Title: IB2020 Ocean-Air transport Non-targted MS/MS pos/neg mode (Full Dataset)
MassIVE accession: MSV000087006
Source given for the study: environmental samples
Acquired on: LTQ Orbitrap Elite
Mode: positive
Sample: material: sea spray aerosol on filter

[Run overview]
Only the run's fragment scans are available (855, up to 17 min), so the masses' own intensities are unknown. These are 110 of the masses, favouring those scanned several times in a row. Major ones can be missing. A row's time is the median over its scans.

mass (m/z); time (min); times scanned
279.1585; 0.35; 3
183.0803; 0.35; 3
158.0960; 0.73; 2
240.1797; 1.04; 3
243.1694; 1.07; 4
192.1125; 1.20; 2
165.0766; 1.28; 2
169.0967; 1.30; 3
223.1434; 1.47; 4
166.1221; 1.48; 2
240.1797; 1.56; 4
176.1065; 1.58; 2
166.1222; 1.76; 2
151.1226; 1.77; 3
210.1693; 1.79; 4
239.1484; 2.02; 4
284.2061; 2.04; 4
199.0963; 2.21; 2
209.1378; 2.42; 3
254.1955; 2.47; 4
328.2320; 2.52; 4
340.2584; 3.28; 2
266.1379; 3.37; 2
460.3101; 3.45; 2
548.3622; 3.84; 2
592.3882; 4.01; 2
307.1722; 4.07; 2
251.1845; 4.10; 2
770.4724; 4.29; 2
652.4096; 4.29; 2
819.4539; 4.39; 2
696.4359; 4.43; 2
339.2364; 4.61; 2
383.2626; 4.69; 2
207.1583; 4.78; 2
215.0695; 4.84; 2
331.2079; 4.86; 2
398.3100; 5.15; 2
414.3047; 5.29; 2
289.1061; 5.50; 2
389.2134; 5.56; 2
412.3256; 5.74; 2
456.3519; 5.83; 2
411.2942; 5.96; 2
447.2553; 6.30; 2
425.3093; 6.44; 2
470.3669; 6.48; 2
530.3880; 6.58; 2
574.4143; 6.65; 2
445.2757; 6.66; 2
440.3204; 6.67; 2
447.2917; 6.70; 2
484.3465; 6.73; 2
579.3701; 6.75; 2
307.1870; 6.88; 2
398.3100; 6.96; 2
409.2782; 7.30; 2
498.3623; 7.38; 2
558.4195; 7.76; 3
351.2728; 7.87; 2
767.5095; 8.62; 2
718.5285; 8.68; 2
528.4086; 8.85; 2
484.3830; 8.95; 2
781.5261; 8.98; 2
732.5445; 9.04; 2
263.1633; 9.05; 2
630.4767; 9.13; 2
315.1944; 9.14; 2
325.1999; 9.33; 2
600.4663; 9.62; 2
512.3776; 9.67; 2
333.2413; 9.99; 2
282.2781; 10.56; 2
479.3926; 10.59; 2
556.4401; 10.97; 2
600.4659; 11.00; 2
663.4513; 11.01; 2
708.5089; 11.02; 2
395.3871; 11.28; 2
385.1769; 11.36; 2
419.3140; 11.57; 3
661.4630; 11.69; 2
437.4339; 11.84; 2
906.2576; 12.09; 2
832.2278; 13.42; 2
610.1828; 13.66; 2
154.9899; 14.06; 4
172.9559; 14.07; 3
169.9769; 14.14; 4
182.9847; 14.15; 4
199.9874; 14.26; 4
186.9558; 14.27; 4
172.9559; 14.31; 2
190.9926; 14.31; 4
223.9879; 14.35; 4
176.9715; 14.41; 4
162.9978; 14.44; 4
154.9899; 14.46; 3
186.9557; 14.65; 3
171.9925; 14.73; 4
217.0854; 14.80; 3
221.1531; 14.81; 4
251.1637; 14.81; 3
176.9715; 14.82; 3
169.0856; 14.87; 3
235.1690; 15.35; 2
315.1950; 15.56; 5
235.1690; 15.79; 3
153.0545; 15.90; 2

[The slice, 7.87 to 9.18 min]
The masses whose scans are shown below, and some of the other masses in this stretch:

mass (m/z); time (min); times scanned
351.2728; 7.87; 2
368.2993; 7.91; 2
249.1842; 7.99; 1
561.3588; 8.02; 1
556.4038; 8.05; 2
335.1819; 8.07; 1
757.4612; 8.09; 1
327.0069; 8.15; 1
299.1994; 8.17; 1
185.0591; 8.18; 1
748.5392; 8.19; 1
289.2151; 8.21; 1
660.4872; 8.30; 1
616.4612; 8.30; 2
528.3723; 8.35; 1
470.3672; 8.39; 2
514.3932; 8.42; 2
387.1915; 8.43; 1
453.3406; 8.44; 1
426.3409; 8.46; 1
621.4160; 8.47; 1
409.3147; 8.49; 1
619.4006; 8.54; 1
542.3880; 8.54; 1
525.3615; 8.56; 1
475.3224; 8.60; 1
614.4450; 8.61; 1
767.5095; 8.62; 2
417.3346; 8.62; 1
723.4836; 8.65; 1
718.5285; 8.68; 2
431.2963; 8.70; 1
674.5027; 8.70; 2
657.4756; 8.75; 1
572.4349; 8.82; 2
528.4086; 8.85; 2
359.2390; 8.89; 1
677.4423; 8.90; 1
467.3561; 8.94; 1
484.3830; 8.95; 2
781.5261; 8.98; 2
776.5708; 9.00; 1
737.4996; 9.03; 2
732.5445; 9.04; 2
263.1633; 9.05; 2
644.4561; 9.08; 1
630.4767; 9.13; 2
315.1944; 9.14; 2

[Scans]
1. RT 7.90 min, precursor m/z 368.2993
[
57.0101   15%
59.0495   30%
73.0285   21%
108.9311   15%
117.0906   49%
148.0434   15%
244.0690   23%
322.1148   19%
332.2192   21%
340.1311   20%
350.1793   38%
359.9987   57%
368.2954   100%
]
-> Ion formula C18H42NO6+; adduct and structure open. This ion alone may not settle the call.

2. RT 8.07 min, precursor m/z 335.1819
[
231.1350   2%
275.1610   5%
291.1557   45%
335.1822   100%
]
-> Likely formula C17H28O5 ([M+Na]+, ion C17H28NaO5+).
Peaks:
231.1350 C13H20NaO2+
275.1610 C15H24NaO3+ loss of C2H4O2
291.1557 C15H24NaO4+ loss of C2H4O
335.1822 precursor

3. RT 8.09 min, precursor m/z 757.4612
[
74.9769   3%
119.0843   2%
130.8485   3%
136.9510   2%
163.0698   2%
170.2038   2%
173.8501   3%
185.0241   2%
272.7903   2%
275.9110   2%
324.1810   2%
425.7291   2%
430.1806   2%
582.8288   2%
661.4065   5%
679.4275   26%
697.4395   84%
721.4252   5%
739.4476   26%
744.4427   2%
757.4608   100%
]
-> Likely formula C42H64N2O10 ([M+H]+, ion C42H65N2O10+).
Peaks:
661.4065 C41H57O7+
679.4275 C40H59N2O7+ loss of C2H6O3
697.4395 C40H61N2O8+ loss of C2H4O2
739.4476 C42H63N2O9+ loss of H2O
757.4608 precursor
Ranked candidates for C42H64N2O10 [M+H]+:
CNCCNCC1(O)C2OC(=O)C=C2C2C(CC3(O)C2(C)CCC2C3(O)CC3CC(C(C)C4CCCC4)CCC4C(O)CCC2(C=O)C34OC(C)=O)C1O (in silico): 5%
CNCCNCC1(O)C2OC(=O)C=C2C2C(CC3(OC(C)=O)C2(C)CCC2C3(O)CC3CC(C(C)C4CCCC4)CCC4C(O)CCC2(C=O)C34O)C1O (in silico): 3%
CNCCNCC1(O)C2OC(=O)C=C2C2C(CC3(O)C2(C)CCC2C3(O)CC3CC(C(C)C4CCCC4)CCC4C(OC(C)=O)CCC2(C=O)C34O)C1O (in silico): 3%
none of these: 89%

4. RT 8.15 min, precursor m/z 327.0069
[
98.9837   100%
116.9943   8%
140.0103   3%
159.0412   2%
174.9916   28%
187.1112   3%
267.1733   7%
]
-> Ion formula probably C9H19Cl3O4P+. Likely class: Organic phosphoric acids and derivatives.

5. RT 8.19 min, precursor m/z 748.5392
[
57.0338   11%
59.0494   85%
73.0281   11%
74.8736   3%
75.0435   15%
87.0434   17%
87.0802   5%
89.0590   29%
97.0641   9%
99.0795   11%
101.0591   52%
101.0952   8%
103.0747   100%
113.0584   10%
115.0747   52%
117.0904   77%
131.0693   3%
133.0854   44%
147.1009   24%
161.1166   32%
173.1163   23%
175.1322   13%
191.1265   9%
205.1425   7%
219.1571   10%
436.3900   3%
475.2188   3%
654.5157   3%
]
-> Likely formula C36H74O14 ([M+NH4]+, ion C36H78NO14+).
Peaks:
57.0338 C3H5O+
59.0494 C3H7O+
73.0281 C3H5O2+
75.0435 C3H7O2+
87.0434 C4H7O2+
87.0802 C5H11O+
89.0590 C4H9O2+
97.0641 C6H9O+
99.0795 C6H11O+
101.0591 C5H9O2+
101.0952 C6H13O+
103.0747 C5H11O2+
113.0584 C6H9O2+
115.0747 C6H11O2+
117.0904 C6H13O2+
133.0854 C6H13O3+
147.1009 C7H15O3+
161.1166 C8H17O3+
173.1163 C9H17O3+
175.1322 C9H19O3+
191.1265 C9H19O4+
205.1425 C10H21O4+

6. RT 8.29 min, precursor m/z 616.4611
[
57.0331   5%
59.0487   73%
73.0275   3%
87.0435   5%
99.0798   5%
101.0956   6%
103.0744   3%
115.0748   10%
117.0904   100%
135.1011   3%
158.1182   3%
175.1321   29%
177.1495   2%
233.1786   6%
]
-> [M+NH4]+ of C30H62O11, probably PPG (10), CC(O)COC(C)COC(C)COC(C)COC(C)COC(C)COC(C)COC(C)COC(C)COC(C)CO. Likely class: Organooxygen compounds.
Peaks:
57.0331 C3H5O+
59.0487 C3H7O+
87.0435 C4H7O2+
99.0798 C6H11O+
101.0956 C6H13O+
115.0748 C6H11O2+
117.0904 C6H13O2+
175.1321 C9H19O3+
Ranked candidates for C30H62O11 [M+NH4]+:
PPG (10), CC(O)COC(C)COC(C)COC(C)COC(C)COC(C)COC(C)COC(C)COC(C)COC(C)CO: 81%
CC(O)COC(C)COC(C)COC(C)COC(C)COCC(C)OCC(C)OCC(C)OCC(C)OCC(C)O: 6%
none of these: 13%

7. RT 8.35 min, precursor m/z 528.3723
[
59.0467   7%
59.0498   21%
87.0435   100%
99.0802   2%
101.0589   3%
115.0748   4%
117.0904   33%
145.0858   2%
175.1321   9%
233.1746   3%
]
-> Likely formula C25H50O10 ([M+NH4]+, ion C25H54NO10+).
Peaks:
59.0498 C3H7O+
87.0435 C4H7O2+
117.0904 C6H13O2+
175.1321 C9H19O3+

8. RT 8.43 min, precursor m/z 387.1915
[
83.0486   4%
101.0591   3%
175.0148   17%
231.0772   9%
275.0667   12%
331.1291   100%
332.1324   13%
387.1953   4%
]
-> Ion formula probably C21H27N2O5+. A better scan would help confirm this.

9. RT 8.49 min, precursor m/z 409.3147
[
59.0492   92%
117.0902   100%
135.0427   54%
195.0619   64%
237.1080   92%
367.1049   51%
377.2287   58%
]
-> Ion formula probably C21H45O7+.

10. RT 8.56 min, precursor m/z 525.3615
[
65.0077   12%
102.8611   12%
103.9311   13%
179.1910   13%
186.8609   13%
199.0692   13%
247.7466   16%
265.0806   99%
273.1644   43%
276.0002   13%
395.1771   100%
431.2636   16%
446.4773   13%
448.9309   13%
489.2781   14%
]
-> Ion formula probably C26H53O10+. This ion alone may not settle the call.

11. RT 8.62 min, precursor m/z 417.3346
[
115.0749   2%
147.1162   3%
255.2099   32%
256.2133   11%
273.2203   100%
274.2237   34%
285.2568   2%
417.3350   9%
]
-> [M+H]+ of C27H44O3; best candidate, uncertain: Tigogenin, CC1CCC2(OC1)OC1CC3C4CCC5CC(O)CCC5(C)C4CCC3(C)C1C2C. Likely class: Prenol lipids.
Peaks:
255.2099 C19H27+
273.2203 C19H29O+
417.3350 precursor
Ranked candidates for C27H44O3 [M+H]+:
Tigogenin, CC1CCC2(OC1)OC1CC3C4CCC5CC(O)CCC5(C)C4CCC3(C)C1C2C: 65%
CC1CCC2(OC1)OC1CC3C4CCC5CCC(O)CC5(C)C4CCC3(C)C1C2C: 4%
none of these: 31%

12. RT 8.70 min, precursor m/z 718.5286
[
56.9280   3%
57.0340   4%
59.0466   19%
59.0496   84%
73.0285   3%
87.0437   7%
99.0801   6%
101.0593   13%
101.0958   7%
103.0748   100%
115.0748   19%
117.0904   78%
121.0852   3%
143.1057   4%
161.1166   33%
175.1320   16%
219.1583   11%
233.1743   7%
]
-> Likely formula C35H72O13 ([M+NH4]+, ion C35H76NO13+). Likely class: Organooxygen compounds.
Peaks:
59.0496 C3H7O+
87.0437 C4H7O2+
99.0801 C6H11O+
101.0593 C5H9O2+
101.0958 C6H13O+
103.0748 C5H11O2+
115.0748 C6H11O2+
117.0904 C6H13O2+
161.1166 C8H17O3+
175.1320 C9H19O3+
219.1583 C11H23O4+
233.1743 C12H25O4+

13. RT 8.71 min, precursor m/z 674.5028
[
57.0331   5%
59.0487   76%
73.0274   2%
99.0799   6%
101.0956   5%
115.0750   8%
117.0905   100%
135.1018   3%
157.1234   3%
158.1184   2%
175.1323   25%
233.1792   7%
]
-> Best structure, with high confidence: PPG (11), CC(O)COC(C)COC(C)COC(C)COC(C)COC(C)COC(C)COC(C)COC(C)COC(C)COC(C)CO (C33H68O12, [M+NH4]+). Likely class: Organooxygen compounds.
Peaks:
57.0331 C3H5O+
59.0487 C3H7O+
99.0799 C6H11O+
101.0956 C6H13O+
115.0750 C6H11O2+
117.0905 C6H13O2+
175.1323 C9H19O3+
Ranked candidates for C33H68O12 [M+NH4]+:
PPG (11), CC(O)COC(C)COC(C)COC(C)COC(C)COC(C)COC(C)COC(C)COC(C)COC(C)COC(C)CO: 93%
none of these: 7%

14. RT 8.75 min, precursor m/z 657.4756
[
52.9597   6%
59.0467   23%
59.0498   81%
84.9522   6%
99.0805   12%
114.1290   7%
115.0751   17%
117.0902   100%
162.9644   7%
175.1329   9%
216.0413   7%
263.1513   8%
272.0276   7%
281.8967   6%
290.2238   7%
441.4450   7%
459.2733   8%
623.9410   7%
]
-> Appears at about the same time as scan 13, and together they fit one molecule, C33H68O12, as [M+NH4]+ there and [M+H]+ here. [M+H]+ of C33H68O12; best candidate, uncertain: PPG (11), CC(O)COC(C)COC(C)COC(C)COC(C)COC(C)COC(C)COC(C)COC(C)COC(C)COC(C)CO. A better scan would help confirm this.
Peaks:
59.0498 C3H7O+
99.0805 C6H11O+
115.0751 C6H11O2+
117.0902 C6H13O2+
175.1329 C9H19O3+
Ranked candidates for C33H68O12 [M+H]+:
PPG (11), CC(O)COC(C)COC(C)COC(C)COC(C)COC(C)COC(C)COC(C)COC(C)COC(C)COC(C)CO: 55%
none of these: 45%

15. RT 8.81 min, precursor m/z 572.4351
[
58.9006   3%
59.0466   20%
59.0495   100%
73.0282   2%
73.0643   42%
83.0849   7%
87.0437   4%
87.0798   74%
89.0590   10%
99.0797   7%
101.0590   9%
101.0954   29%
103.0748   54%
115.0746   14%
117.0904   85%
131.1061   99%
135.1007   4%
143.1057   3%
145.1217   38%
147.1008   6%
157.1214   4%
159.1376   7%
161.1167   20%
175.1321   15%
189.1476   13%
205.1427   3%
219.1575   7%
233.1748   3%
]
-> Likely formula C28H58O10 ([M+NH4]+, ion C28H62NO10+). Likely class: Organooxygen compounds.
Peaks:
59.0495 C3H7O+
73.0643 C4H9O+
83.0849 C6H11+
87.0798 C5H11O+
89.0590 C4H9O2+
99.0797 C6H11O+
101.0590 C5H9O2+
101.0954 C6H13O+
103.0748 C5H11O2+
115.0746 C6H11O2+
117.0904 C6H13O2+
131.1061 C7H15O2+
145.1217 C8H17O2+
147.1008 C7H15O3+
159.1376 C9H19O2+
161.1167 C8H17O3+
175.1321 C9H19O3+
189.1476 C10H21O3+
219.1575 C11H23O4+

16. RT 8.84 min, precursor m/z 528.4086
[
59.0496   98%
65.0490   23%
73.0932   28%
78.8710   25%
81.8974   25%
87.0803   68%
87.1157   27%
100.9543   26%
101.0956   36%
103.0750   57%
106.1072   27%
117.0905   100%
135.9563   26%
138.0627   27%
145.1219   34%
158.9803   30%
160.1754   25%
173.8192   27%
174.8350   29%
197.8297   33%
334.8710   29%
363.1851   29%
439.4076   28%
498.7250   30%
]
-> Ion formula probably C26H58NO9+.

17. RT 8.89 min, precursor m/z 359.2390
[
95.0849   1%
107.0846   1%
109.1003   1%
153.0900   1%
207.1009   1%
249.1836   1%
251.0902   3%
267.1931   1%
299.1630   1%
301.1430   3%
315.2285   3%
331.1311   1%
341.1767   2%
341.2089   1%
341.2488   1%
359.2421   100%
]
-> Low-mass fragments fit 109.1003 C8H13+, 107.0846 C8H11+, 95.0849 C7H11+. No formula scored well. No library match.

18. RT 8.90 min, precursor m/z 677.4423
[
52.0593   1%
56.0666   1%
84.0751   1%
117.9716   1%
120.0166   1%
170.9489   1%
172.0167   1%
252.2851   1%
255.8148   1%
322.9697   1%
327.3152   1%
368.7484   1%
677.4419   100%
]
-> Ion formula C33H66NaO12+; adduct and structure open. This ion alone may not settle the call.

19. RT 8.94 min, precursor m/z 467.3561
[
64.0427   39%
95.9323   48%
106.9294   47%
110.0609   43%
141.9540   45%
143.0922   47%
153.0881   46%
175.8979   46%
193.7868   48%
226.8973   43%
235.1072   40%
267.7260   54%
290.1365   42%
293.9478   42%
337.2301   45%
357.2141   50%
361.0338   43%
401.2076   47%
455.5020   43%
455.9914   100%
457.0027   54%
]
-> Ion formula probably C24H51O8+. A better scan would help confirm this.

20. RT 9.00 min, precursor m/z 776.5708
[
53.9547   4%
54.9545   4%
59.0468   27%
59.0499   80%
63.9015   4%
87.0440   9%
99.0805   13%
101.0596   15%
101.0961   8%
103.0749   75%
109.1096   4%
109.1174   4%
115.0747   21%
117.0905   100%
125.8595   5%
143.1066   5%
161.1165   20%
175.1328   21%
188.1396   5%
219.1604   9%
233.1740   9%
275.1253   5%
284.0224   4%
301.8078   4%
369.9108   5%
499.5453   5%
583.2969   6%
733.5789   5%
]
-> Low-mass fragments fit 161.1165 C8H17O3+, 117.0905 C6H13O2+, 115.0747 C6H11O2+, 103.0749 C5H11O2+, 101.0961 C6H13O+, 101.0596 C5H9O2+, 87.0440 C4H7O2+. No formula scored well. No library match.

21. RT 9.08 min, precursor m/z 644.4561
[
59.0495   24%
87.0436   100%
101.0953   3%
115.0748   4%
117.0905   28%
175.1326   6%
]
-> Likely formula C31H62O12 ([M+NH4]+, ion C31H66NO12+).
Peaks:
59.0495 C3H7O+
87.0436 C4H7O2+
115.0748 C6H11O2+
117.0905 C6H13O2+
175.1326 C9H19O3+

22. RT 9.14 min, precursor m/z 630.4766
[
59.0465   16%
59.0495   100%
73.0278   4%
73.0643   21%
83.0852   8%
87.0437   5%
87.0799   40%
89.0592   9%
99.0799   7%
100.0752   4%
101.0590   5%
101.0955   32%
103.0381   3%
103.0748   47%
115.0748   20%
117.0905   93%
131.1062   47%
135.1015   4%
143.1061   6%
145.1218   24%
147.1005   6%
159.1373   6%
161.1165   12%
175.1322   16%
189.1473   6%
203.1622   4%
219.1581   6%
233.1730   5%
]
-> Ion formula probably C31H68NO11+. This spectrum alone may not be enough to confirm it.
Peaks:
59.0495 C3H7O+
73.0643 C4H9O+
83.0852 C6H11+
87.0437 C4H7O2+
87.0799 C5H11O+
89.0592 C4H9O2+
99.0799 C6H11O+
101.0590 C5H9O2+
101.0955 C6H13O+
103.0748 C5H11O2+
115.0748 C6H11O2+
117.0905 C6H13O2+
131.1062 C7H15O2+
143.1061 C8H15O2+
145.1218 C8H17O2+
147.1005 C7H15O3+
159.1373 C9H19O2+
161.1165 C8H17O3+
175.1322 C9H19O3+
189.1473 C10H21O3+
219.1581 C11H23O4+
233.1730 C12H25O4+

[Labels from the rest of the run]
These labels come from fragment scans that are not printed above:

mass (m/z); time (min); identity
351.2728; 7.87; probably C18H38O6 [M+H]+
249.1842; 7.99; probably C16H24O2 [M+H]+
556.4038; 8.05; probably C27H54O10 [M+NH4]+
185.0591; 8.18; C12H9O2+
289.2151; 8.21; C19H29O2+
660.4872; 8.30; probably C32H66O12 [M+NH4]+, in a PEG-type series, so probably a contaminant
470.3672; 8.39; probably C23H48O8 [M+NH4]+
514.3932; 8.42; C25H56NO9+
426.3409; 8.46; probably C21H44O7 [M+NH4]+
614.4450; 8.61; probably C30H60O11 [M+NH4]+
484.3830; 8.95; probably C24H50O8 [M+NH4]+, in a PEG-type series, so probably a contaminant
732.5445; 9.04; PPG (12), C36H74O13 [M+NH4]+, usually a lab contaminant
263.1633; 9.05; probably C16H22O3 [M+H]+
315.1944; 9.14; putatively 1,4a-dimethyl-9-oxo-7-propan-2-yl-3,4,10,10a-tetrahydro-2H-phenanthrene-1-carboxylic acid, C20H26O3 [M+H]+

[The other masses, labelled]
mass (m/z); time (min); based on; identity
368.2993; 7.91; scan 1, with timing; probably [M+NH4]+ of the molecule that gives 351.2728 (C18H38O6)
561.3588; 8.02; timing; probably [M+Na]+ of the molecule that gives 556.4038 (C27H54O10)
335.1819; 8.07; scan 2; probably C17H28O5 [M+Na]+
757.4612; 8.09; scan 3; probably C42H64N2O10 [M+H]+
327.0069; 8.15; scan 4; tentatively C9H19Cl3O4P+
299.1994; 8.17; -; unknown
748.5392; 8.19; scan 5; probably C36H74O14 [M+NH4]+
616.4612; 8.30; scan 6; likely PPG (10), C30H62O11 [M+NH4]+, usually a lab contaminant
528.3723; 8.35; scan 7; probably C25H50O10 [M+NH4]+
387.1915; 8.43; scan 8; tentatively C21H27N2O5+
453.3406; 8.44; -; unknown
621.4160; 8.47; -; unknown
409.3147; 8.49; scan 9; tentatively C21H45O7+
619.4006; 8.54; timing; probably [M+Na]+ of the molecule that gives 614.4450 (C30H60O11)
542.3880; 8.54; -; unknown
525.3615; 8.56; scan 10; tentatively C26H53O10+
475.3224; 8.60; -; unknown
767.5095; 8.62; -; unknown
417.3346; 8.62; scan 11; tentatively Tigogenin, C27H44O3 [M+H]+
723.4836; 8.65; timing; probably [M+Na]+ of the molecule that gives 718.5285 (C35H72O13), in a PEG-type series, so probably a contaminant
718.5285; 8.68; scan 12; probably C35H72O13 [M+NH4]+, in a PEG-type series, so probably a contaminant
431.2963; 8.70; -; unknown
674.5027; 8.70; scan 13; PPG (11), C33H68O12 [M+NH4]+, usually a lab contaminant
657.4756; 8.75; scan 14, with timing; probably [M+H]+ of the molecule that gives 674.5027 (PPG (11)), usually a lab contaminant
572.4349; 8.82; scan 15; probably C28H58O10 [M+NH4]+, in a PEG-type series, so probably a contaminant
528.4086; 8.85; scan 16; tentatively C26H58NO9+, in a PEG-type series, so probably a contaminant
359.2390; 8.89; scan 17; unknown
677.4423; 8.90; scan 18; probably C33H66NaO12+
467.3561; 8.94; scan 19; tentatively C24H51O8+
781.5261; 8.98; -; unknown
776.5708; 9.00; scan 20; unknown
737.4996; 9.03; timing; probably [M+Na]+ of the molecule that gives 732.5445 (PPG (12)), usually a lab contaminant
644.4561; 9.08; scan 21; probably C31H62O12 [M+NH4]+
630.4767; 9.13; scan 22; tentatively C31H68NO11+, in a PEG-type series, so probably a contaminant

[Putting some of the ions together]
- At 7.87 min, 2 masses probably come from one molecule, C18H38O6: 351.2728 [M+H]+ and 368.2993 [M+NH4]+.
- At 8.05 min, 2 masses probably come from one molecule, C27H54O10: 556.4038 [M+NH4]+ and 561.3588 [M+Na]+.
- At 8.61 min, 2 masses probably come from one molecule, C30H60O11: 614.4450 [M+NH4]+ and 619.4006 [M+Na]+.
- At 8.68 min, 2 masses probably come from one molecule, C35H72O13, in a PEG-type series, so probably a contaminant: 718.5285 [M+NH4]+ and 723.4836 [M+Na]+.
- At 8.70 min, 2 masses probably come from one molecule, PPG (11) (C33H68O12), usually a lab contaminant: 674.5027 [M+NH4]+ and 657.4756 [M+H]+.
- At 9.04 min, 2 masses probably come from one molecule, PPG (12) (C36H74O13), usually a lab contaminant: 732.5445 [M+NH4]+ and 737.4996 [M+Na]+.